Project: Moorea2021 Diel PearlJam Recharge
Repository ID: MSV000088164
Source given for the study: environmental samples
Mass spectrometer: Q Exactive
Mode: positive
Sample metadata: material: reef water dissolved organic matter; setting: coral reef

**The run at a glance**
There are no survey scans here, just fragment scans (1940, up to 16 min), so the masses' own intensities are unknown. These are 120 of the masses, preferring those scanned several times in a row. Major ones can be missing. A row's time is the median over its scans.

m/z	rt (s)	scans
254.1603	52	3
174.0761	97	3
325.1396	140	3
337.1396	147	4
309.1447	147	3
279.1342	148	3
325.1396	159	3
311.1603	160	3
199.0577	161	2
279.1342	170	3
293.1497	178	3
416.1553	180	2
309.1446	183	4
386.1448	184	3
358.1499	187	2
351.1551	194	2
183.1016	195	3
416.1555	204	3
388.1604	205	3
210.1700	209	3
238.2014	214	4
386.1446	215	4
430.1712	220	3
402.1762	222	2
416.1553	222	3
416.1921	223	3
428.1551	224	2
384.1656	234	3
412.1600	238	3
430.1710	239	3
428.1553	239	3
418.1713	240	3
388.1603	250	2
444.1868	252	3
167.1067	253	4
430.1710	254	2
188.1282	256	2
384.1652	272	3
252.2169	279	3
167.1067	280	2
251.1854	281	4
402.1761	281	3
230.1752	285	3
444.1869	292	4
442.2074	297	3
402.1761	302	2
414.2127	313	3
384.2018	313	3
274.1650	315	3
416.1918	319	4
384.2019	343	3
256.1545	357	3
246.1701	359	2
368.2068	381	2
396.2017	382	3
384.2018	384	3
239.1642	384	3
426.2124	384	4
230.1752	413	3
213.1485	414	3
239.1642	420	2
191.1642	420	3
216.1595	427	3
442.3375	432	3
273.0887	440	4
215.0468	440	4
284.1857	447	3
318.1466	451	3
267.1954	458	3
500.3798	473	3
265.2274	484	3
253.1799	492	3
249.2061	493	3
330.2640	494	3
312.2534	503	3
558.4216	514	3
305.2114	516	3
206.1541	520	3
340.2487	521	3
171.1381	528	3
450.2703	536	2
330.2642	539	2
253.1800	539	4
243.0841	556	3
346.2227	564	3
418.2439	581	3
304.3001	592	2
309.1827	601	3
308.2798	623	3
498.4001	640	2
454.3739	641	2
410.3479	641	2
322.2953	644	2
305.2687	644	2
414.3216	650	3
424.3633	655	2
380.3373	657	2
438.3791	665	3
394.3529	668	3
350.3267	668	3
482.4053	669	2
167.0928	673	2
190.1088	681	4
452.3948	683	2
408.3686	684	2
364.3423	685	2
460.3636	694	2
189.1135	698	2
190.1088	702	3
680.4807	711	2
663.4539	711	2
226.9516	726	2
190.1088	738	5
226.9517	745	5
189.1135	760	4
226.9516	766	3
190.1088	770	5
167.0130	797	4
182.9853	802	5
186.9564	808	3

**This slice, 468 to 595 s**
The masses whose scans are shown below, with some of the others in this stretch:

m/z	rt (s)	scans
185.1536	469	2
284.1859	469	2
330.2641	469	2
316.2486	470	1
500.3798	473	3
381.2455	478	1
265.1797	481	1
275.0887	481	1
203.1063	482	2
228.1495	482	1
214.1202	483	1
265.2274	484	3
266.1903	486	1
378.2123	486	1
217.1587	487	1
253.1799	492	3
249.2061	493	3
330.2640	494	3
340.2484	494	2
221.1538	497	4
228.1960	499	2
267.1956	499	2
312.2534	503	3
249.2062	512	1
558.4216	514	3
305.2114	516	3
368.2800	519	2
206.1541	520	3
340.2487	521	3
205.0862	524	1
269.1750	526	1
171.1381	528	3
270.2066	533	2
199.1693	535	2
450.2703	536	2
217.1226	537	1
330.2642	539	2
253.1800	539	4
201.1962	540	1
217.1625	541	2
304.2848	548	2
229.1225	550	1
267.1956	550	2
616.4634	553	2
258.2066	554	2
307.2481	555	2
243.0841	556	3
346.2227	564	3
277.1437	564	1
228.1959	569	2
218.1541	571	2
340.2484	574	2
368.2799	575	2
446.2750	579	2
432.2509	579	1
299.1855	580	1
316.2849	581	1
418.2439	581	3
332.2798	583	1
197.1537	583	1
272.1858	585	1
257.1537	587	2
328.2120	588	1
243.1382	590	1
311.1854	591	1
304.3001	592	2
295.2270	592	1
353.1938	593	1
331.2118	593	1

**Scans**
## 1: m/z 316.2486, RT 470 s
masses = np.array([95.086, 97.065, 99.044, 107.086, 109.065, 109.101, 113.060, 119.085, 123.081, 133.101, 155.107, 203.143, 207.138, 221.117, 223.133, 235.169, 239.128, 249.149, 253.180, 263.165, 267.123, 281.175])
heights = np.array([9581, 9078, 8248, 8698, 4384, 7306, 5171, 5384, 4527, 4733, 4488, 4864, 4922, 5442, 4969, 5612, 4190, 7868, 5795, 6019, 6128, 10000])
Tentative composition C17H34NO4+. This scan alone may not settle the call. Confidence 0.82.
Fragment ions:
- m/z 95.086 C7H11+
- m/z 97.065 C6H9O+
- m/z 99.044 C5H7O2+
- m/z 107.086 C8H11+
- m/z 109.065 C7H9O+
- m/z 109.101 C8H13+
- m/z 113.060 C6H9O2+
- m/z 119.085 C9H11+
- m/z 123.081 C8H11O+
- m/z 133.101 C10H13+
- m/z 155.107 C9H15O2+
- m/z 203.143 C14H19O+
- m/z 235.169 C15H23O2+
- m/z 253.180 C15H25O3+

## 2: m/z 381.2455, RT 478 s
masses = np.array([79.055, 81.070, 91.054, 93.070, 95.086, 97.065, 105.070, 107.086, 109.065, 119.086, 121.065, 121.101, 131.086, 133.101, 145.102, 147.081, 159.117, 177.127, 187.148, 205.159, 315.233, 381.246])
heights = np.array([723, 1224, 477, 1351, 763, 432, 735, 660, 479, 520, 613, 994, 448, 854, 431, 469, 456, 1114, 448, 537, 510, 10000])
Low-mass fragments fit 159.117 C12H15+, 145.102 C11H13+, 133.101 C10H13+, 131.086 C10H11+, 121.101 C9H13+, 121.065 C8H9O+, 119.086 C9H11+, 109.065 C7H9O+, 107.086 C8H11+, 105.070 C8H9+, 97.065 C6H9O+, 95.086 C7H11+, 93.070 C7H9+, 91.054 C7H7+, 81.070 C6H9+, 79.055 C6H7+. Commonly read as 91.054 (benzyl or tropylium), though other structures fit. Formula candidates: C22H37O3S+, score 0.36. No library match.

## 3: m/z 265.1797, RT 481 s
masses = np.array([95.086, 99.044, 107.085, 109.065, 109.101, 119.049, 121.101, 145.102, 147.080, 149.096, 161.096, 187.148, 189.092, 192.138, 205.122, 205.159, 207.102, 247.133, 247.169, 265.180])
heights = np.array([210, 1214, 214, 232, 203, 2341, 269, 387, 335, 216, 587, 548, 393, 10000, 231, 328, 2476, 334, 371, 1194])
Composition C16H25O3+; not identified further. Much of the strong signal is not assigned to this ion.

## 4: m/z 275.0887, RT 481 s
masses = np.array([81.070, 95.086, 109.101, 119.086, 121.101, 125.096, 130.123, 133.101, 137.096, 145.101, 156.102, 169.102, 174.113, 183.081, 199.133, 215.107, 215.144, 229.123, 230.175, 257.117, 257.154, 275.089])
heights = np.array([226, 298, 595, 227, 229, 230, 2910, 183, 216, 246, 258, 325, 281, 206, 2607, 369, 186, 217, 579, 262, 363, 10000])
Composition C13H16NaO5+; not identified further. This ion alone may not settle the call.

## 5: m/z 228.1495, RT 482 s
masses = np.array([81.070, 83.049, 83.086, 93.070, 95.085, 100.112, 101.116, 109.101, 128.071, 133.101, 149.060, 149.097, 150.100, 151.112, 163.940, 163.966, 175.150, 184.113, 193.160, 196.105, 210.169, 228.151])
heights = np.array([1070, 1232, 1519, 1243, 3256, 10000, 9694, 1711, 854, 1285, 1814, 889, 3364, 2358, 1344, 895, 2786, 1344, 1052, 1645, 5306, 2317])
Tentative composition C14H18N3+. This scan alone may not settle the call.

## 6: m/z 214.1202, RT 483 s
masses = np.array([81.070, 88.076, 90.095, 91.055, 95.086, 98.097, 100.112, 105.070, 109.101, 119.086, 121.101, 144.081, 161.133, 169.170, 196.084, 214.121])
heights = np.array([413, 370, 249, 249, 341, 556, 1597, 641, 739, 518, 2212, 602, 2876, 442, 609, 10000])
Tentative composition C12H17NNaO+. Confidence 0.55.
Fragment ions:
- m/z 81.070 C6H9+
- m/z 88.076 C4H10NO+
- m/z 91.055 C7H7+
- m/z 95.086 C7H11+
- m/z 98.097 C6H12N+
- m/z 100.112 C6H14N+
- m/z 105.070 C8H9+
- m/z 109.101 C8H13+
- m/z 119.086 C9H11+ loss of C3H6NNaO
- m/z 121.101 C9H13+ loss of C3H4NNaO
- m/z 144.081 C10H10N+
- m/z 161.133 C12H17+ loss of NNaO
- m/z 214.121 C12H17NNaO+ precursor

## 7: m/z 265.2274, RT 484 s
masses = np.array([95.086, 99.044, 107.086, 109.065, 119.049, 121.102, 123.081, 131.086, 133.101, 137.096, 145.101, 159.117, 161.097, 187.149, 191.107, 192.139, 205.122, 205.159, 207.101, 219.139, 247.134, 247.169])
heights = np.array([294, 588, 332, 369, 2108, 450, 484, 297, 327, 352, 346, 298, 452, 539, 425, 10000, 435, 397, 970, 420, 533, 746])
Tentative composition C16H29N2O+. The call may need more than this one scan. Confidence 0.73.
Fragment ions:
- m/z 119.049 C8H7O+
- m/z 121.102 C9H13+
- m/z 123.081 C8H11O+
- m/z 187.149 C14H19+
- m/z 192.139 C12H18NO+ loss of C4H11N

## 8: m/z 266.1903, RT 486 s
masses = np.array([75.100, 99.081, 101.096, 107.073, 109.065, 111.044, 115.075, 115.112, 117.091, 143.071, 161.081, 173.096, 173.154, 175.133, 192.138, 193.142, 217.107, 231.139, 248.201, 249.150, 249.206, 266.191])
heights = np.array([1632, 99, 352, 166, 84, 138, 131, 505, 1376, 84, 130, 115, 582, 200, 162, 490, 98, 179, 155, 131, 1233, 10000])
Low-mass fragments fit 173.154 C10H21O2+, 117.091 C6H13O2+, 115.112 C7H15O+, 101.096 C6H13O+. Formula: undetermined. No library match.

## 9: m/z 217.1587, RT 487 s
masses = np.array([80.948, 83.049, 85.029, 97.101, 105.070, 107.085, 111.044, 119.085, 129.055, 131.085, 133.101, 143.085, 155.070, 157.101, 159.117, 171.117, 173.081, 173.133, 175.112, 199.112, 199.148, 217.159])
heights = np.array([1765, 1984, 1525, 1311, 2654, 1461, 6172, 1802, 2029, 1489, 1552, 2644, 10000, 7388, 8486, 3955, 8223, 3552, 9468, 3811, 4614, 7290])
Composition C15H21O+; not identified further. Confidence 0.99.
Fragment ions:
- m/z 83.049 C5H7O+
- m/z 97.101 C7H13+
- m/z 105.070 C8H9+
- m/z 107.085 C8H11+
- m/z 119.085 C9H11+ loss of C6H10O
- m/z 131.085 C10H11+ loss of C5H10O
- m/z 133.101 C10H13+ loss of C5H8O
- m/z 143.085 C11H11+ loss of C4H10O
- m/z 157.101 C12H13+ loss of C3H8O
- m/z 159.117 C12H15+ loss of C3H6O
- m/z 171.117 C13H15+ loss of C2H6O
- m/z 173.133 C13H17+ loss of C2H4O
- m/z 175.112 C12H15O+ loss of C3H6
- m/z 199.148 C15H19+ loss of H2O
- m/z 217.159 C15H21O+ precursor

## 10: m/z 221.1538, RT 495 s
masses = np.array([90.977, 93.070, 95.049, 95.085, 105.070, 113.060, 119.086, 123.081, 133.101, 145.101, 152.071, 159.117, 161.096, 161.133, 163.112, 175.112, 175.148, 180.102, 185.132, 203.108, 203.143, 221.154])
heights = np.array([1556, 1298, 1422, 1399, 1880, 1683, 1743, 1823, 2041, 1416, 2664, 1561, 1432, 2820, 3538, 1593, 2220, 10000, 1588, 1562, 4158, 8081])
Composition C14H21O2+; not identified further. Confidence 1.00.
Fragment ions:
- m/z 93.070 C7H9+
- m/z 95.049 C6H7O+
- m/z 95.085 C7H11+
- m/z 105.070 C8H9+
- m/z 113.060 C6H9O2+
- m/z 119.086 C9H11+
- m/z 123.081 C8H11O+ loss of C6H10O
- m/z 133.101 C10H13+ loss of C4H8O2
- m/z 145.101 C11H13+ loss of C3H8O2
- m/z 159.117 C12H15+ loss of C2H6O2
- m/z 161.096 C11H13O+ loss of C3H8O
- m/z 161.133 C12H17+ loss of C2H4O2
- m/z 163.112 C11H15O+ loss of C3H6O
- m/z 175.112 C12H15O+ loss of C2H6O
- m/z 175.148 C13H19+ loss of CH2O2
- m/z 185.132 C14H17+ loss of 2 H2O
- m/z 203.143 C14H19O+ loss of H2O
- m/z 221.154 C14H21O2+ precursor

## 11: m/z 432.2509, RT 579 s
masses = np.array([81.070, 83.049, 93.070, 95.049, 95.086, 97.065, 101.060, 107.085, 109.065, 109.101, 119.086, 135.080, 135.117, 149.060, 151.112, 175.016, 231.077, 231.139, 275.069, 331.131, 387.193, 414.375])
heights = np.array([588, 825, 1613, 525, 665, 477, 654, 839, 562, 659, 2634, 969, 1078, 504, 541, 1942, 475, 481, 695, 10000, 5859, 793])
Precursor loses C2H7N to 387.193. Low-mass fragments fit 151.112 C10H15O+, 135.117 C10H15+, 135.080 C9H11O+, 119.086 C9H11+, 109.101 C8H13+, 109.065 C7H9O+, 107.085 C8H11+, 101.060 C5H9O2+, 95.086 C7H11+, 95.049 C6H7O+, 93.070 C7H9+, 83.049 C5H7O+, 81.070 C6H9+. Formula candidates: C21H39NO6P+, score 0.37. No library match.

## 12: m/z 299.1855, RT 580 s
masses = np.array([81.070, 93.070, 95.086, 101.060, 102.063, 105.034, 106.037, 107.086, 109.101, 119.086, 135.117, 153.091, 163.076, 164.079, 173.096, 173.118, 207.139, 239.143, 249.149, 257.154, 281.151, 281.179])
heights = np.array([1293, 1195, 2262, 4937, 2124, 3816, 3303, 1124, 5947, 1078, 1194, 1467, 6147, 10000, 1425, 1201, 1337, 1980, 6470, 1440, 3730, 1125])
Tentative composition C16H27O5+. Confidence 0.53.
Fragment ions:
- m/z 81.070 C6H9+
- m/z 93.070 C7H9+
- m/z 95.086 C7H11+
- m/z 101.060 C5H9O2+
- m/z 105.034 C7H5O+
- m/z 107.086 C8H11+
- m/z 109.101 C8H13+
- m/z 119.086 C9H11+
- m/z 135.117 C10H15+
- m/z 153.091 C9H13O2+
- m/z 163.076 C10H11O2+
- m/z 173.118 C9H17O3+
- m/z 207.139 C13H19O2+ loss of C3H8O3
- m/z 249.149 C15H21O3+

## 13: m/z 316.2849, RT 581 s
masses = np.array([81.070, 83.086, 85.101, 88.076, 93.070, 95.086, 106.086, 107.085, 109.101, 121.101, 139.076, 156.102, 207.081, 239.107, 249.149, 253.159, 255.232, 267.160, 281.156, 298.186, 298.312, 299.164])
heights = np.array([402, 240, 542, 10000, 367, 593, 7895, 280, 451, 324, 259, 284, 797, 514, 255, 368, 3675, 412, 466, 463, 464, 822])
Ion C18H38NO3+, likely [M+H]+ of C18H37NO3; structure open. Confidence 0.95. Class: Fatty Acyls.
Fragment ions:
- m/z 81.070 C6H9+
- m/z 85.101 C6H13+
- m/z 88.076 C4H10NO+
- m/z 95.086 C7H11+
- m/z 106.086 C4H12NO2+
- m/z 109.101 C8H13+
- m/z 255.232 C16H31O2+ loss of C2H7NO

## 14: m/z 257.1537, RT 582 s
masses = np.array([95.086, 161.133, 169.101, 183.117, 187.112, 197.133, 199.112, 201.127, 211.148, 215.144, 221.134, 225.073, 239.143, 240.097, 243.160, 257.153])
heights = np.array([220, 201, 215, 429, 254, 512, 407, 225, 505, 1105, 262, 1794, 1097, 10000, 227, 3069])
Tentative composition C17H21O2+.

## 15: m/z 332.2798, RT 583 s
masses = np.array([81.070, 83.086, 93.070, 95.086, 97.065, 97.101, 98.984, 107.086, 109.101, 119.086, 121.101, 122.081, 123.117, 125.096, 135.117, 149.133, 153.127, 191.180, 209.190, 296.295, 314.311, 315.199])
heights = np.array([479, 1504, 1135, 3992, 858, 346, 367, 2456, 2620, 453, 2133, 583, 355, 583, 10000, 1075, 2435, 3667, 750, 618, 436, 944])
Ion C18H38NO4+, likely [M+NH4]+ of C18H34O4; structure open. Confidence 0.88.
Ranked candidates for C18H34O4 [M+NH4]+:
- 0.29 CC(C)CC(C)(C#CC(C)(CC(C)C)OCCO)OCCO
- 0.71 something else
Fragment ions:
- m/z 81.070 C6H9+
- m/z 83.086 C6H11+
- m/z 93.070 C7H9+
- m/z 95.086 C7H11+
- m/z 97.065 C6H9O+
- m/z 107.086 C8H11+
- m/z 109.101 C8H13+
- m/z 119.086 C9H11+
- m/z 121.101 C9H13+
- m/z 125.096 C8H13O+
- m/z 135.117 C10H15+
- m/z 149.133 C11H17+
- m/z 153.127 C10H17O+

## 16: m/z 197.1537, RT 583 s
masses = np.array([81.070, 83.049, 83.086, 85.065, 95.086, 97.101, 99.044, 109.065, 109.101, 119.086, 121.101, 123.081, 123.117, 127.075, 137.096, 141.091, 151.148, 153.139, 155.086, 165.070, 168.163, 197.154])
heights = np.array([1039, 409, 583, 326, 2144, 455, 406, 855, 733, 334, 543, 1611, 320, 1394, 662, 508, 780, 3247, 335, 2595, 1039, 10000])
Composition C12H21O2+; not identified further. Confidence 1.00.
Fragment ions:
- m/z 81.070 C6H9+
- m/z 83.049 C5H7O+
- m/z 83.086 C6H11+
- m/z 85.065 C5H9O+
- m/z 95.086 C7H11+
- m/z 97.101 C7H13+
- m/z 99.044 C5H7O2+ loss of C7H14
- m/z 109.065 C7H9O+ loss of C5H12O
- m/z 109.101 C8H13+ loss of C4H8O2
- m/z 119.086 C9H11+
- m/z 121.101 C9H13+ loss of C3H8O2
- m/z 123.081 C8H11O+ loss of C4H10O
- m/z 123.117 C9H15+ loss of C3H6O2
- m/z 127.075 C7H11O2+ loss of C5H10
- m/z 137.096 C9H13O+ loss of C3H8O
- m/z 141.091 C8H13O2+ loss of C4H8
- m/z 151.148 C11H19+ loss of CH2O2
- m/z 197.154 C12H21O2+ precursor

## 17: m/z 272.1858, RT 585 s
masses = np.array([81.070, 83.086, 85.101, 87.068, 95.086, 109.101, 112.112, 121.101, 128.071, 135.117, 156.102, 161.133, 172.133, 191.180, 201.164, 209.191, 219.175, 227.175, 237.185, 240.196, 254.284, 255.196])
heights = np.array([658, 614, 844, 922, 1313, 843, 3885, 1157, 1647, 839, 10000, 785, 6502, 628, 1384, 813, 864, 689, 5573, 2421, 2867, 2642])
Ion C14H26NO4+, likely [M+H]+ of C14H25NO4; structure open. Confidence 0.87.
Fragment ions:
- m/z 81.070 C6H9+
- m/z 83.086 C6H11+
- m/z 85.101 C6H13+
- m/z 95.086 C7H11+
- m/z 109.101 C8H13+
- m/z 112.112 C7H14N+
- m/z 121.101 C9H13+
- m/z 128.071 C6H10NO2+
- m/z 135.117 C10H15+
- m/z 156.102 C8H14NO2+
- m/z 161.133 C12H17+
- m/z 172.133 C9H18NO2+

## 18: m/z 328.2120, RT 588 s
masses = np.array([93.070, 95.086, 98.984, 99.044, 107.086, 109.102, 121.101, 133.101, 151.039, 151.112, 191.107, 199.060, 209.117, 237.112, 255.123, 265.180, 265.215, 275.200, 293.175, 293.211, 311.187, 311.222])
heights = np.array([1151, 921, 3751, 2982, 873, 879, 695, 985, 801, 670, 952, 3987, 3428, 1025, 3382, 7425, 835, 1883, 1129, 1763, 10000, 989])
Ion C17H30NO5+, likely [M+NH4]+ of C17H26O5; structure open. Confidence 0.96.
Fragment ions:
- m/z 93.070 C7H9+
- m/z 95.086 C7H11+
- m/z 99.044 C5H7O2+
- m/z 107.086 C8H11+
- m/z 109.102 C8H13+
- m/z 121.101 C9H13+
- m/z 133.101 C10H13+
- m/z 151.039 C8H7O3+
- m/z 151.112 C10H15O+
- m/z 199.060 C9H11O5+
- m/z 209.117 C12H17O3+
- m/z 255.123 C13H19O5+ loss of C4H11N
- m/z 265.180 C16H25O3+ loss of CH5NO2
- m/z 293.175 C17H25O4+ loss of H2O + NH3

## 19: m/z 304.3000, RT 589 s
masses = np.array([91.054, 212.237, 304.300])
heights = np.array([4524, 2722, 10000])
Benzododecinium, CCCCCCCCCCCC[N+](C)(C)Cc1ccccc1 or a close isomer (C21H38N, [M]+). Confidence 0.97. Class: Benzene and substituted derivatives.
Fragment ions:
- m/z 91.054 C7H7+
- m/z 212.237 C14H30N+ loss of C7H8
- m/z 304.300 C21H38N+ precursor

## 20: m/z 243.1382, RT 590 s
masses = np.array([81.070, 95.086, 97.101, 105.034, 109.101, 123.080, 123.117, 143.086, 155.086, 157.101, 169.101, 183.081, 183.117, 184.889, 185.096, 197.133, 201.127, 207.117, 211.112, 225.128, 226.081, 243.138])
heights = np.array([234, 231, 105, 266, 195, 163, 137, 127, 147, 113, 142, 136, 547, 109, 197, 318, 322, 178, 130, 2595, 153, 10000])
Composition C16H19O2+; not identified further. Confidence 0.99.
Fragment ions:
- m/z 81.070 C6H9+
- m/z 95.086 C7H11+
- m/z 97.101 C7H13+
- m/z 105.034 C7H5O+
- m/z 109.101 C8H13+
- m/z 123.080 C8H11O+
- m/z 123.117 C9H15+
- m/z 143.086 C11H11+
- m/z 155.086 C12H11+ loss of C4H8O2
- m/z 157.101 C12H13+ loss of C4H6O2
- m/z 169.101 C13H13+ loss of C3H6O2
- m/z 183.081 C13H11O+ loss of C3H8O
- m/z 183.117 C14H15+ loss of C2H4O2
- m/z 185.096 C13H13O+ loss of C3H6O
- m/z 197.133 C15H17+ loss of CH2O2
- m/z 201.127 C14H17O+ loss of C2H2O
- m/z 207.117 C16H15+ loss of 2 H2O
- m/z 211.112 C15H15O+ loss of CH4O
- m/z 225.128 C16H17O+ loss of H2O
- m/z 243.138 C16H19O2+ precursor

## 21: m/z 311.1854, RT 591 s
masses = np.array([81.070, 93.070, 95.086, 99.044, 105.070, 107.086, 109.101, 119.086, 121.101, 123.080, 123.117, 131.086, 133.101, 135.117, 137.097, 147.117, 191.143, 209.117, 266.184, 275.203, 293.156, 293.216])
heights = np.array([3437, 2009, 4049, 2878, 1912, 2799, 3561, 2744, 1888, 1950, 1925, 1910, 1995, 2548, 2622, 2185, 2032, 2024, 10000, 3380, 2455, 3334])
Comes out with scan 18, and the two masses fit one molecule, C17H26O5, as [M+NH4]+ there and [M+H]+ here. That would make the ion C17H27O5+.
Fragment ions:
- m/z 81.070 C6H9+
- m/z 93.070 C7H9+
- m/z 95.086 C7H11+
- m/z 99.044 C5H7O2+
- m/z 105.070 C8H9+
- m/z 107.086 C8H11+
- m/z 109.101 C8H13+
- m/z 119.086 C9H11+
- m/z 121.101 C9H13+
- m/z 123.080 C8H11O+
- m/z 123.117 C9H15+
- m/z 131.086 C10H11+
- m/z 133.101 C10H13+
- m/z 135.117 C10H15+
- m/z 137.097 C9H13O+
- m/z 147.117 C11H15+
- m/z 191.143 C13H19O+
- m/z 209.117 C12H17O3+

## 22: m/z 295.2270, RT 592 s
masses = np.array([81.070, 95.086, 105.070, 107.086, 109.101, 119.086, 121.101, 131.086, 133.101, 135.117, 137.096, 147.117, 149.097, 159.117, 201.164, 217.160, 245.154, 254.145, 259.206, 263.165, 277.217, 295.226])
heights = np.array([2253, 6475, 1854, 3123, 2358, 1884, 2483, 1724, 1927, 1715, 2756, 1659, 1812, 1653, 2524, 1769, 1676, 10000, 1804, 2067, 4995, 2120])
Composition C18H31O3+; not identified further. Confidence 0.99.
Fragment ions:
- m/z 81.070 C6H9+
- m/z 95.086 C7H11+
- m/z 105.070 C8H9+
- m/z 107.086 C8H11+
- m/z 109.101 C8H13+
- m/z 119.086 C9H11+
- m/z 121.101 C9H13+
- m/z 131.086 C10H11+
- m/z 133.101 C10H13+
- m/z 135.117 C10H15+
- m/z 137.096 C9H13O+
- m/z 147.117 C11H15+
- m/z 149.097 C10H13O+
- m/z 159.117 C12H15+
- m/z 201.164 C15H21+
- m/z 217.160 C15H21O+
- m/z 259.206 C18H27O+ loss of 2 H2O
- m/z 277.217 C18H29O2+ loss of H2O
- m/z 295.226 C18H31O3+ precursor

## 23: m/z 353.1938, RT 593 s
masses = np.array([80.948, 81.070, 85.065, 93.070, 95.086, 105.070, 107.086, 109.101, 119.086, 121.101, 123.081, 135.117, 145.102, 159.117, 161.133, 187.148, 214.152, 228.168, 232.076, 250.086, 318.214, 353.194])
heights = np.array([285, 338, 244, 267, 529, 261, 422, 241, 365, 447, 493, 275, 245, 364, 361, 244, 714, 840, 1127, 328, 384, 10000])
Ion C17H30NaO6+, likely [M+Na]+ of C17H30O6; structure open. Confidence 0.90. Class: Fatty Acyls. This ion alone may not settle the call.
Fragment ions:
- m/z 81.070 C6H9+
- m/z 85.065 C5H9O+
- m/z 93.070 C7H9+
- m/z 95.086 C7H11+
- m/z 105.070 C8H9+
- m/z 107.086 C8H11+
- m/z 109.101 C8H13+
- m/z 119.086 C9H11+
- m/z 121.101 C9H13+
- m/z 123.081 C8H11O+
- m/z 135.117 C10H15+
- m/z 145.102 C11H13+
- m/z 159.117 C12H15+
- m/z 161.133 C12H17+
- m/z 187.148 C14H19+
- m/z 353.194 C17H30NaO6+ precursor

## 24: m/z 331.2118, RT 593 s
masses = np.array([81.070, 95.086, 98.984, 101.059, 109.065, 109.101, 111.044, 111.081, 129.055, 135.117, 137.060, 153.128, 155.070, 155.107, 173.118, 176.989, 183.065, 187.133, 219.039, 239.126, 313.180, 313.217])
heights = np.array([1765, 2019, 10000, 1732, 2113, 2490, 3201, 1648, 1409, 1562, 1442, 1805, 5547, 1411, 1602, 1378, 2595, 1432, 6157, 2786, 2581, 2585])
Appears at about the same time as scan 23, and the two masses fit one molecule, C17H30O6, as [M+Na]+ there and [M+H]+ here. So this ion is probably C17H31O6+.
Fragment ions:
- m/z 81.070 C6H9+
- m/z 95.086 C7H11+
- m/z 101.059 C5H9O2+
- m/z 109.065 C7H9O+
- m/z 109.101 C8H13+
- m/z 111.044 C6H7O2+
- m/z 111.081 C7H11O+
- m/z 129.055 C6H9O3+
- m/z 135.117 C10H15+
- m/z 137.060 C8H9O2+
- m/z 153.128 C10H17O+
- m/z 155.070 C8H11O3+
- m/z 155.107 C9H15O2+
- m/z 173.118 C9H17O3+
- m/z 187.133 C10H19O3+

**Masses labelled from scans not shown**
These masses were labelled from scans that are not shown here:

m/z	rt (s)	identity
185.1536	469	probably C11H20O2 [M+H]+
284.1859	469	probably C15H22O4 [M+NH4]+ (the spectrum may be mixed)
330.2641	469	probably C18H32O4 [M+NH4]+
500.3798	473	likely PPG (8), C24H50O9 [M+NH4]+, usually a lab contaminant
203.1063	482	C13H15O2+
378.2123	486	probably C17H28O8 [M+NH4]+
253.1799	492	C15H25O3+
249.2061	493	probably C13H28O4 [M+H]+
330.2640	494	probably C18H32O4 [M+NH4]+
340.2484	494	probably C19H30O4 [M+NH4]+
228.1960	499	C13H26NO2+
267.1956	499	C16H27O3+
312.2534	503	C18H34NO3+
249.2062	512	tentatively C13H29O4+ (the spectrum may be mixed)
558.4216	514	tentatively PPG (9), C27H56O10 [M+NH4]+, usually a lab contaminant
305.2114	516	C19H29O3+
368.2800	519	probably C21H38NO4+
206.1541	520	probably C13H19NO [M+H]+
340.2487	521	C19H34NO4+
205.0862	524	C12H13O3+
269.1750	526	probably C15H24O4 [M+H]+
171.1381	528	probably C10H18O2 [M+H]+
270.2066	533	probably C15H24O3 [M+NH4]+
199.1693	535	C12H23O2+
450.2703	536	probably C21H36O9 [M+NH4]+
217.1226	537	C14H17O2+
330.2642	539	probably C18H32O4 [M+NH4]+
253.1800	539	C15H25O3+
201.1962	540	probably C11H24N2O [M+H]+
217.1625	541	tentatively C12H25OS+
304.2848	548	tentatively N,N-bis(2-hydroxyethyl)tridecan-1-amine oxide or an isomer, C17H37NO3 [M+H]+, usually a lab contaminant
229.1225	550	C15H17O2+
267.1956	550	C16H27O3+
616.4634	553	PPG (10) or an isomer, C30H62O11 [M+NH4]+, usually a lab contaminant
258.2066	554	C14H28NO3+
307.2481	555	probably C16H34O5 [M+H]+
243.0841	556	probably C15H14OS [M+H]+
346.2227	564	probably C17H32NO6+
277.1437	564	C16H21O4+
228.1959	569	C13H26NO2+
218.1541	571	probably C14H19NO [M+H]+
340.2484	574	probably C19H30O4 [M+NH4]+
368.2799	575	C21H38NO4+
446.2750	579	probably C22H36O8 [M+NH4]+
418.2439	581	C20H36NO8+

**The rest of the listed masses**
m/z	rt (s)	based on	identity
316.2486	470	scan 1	tentatively C17H34NO4+
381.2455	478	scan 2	unlabelled
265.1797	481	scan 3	probably C16H25O3+ (the spectrum may be mixed)
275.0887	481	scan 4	probably C13H16NaO5+
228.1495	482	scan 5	tentatively C14H18N3+
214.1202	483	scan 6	tentatively C12H17NNaO+
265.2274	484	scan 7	tentatively C16H29N2O+
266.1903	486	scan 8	unlabelled
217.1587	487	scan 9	C15H21O+
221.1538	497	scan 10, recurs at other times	C14H21O2+ (perhaps background, or a peak's tail)
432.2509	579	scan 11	unlabelled
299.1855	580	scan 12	tentatively C16H27O5+
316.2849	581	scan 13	probably C18H37NO3 [M+H]+
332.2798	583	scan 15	probably C18H34O4 [M+NH4]+
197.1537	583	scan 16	C12H21O2+
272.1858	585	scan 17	probably C14H25NO4 [M+H]+
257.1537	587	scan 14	tentatively C17H21O2+
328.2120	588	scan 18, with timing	probably [M+NH4]+ of the molecule that gives 311.1854 (C17H26O5)
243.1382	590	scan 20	C16H19O2+
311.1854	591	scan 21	probably C17H26O5 [M+H]+
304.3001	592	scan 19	Benzododecinium or an isomer, C21H38N [M]+, usually a lab contaminant
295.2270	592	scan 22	C18H31O3+
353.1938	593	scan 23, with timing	probably [M+Na]+ of the molecule that gives 331.2118 (C17H30O6)
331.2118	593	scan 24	probably C17H30O6 [M+H]+

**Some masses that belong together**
- At 591 s, 2 masses probably come from one molecule, C17H26O5: 311.1854 [M+H]+ and 328.2120 [M+NH4]+.
- At 593 s, 2 masses probably come from one molecule, C17H30O6: 331.2118 [M+H]+ and 353.1938 [M+Na]+.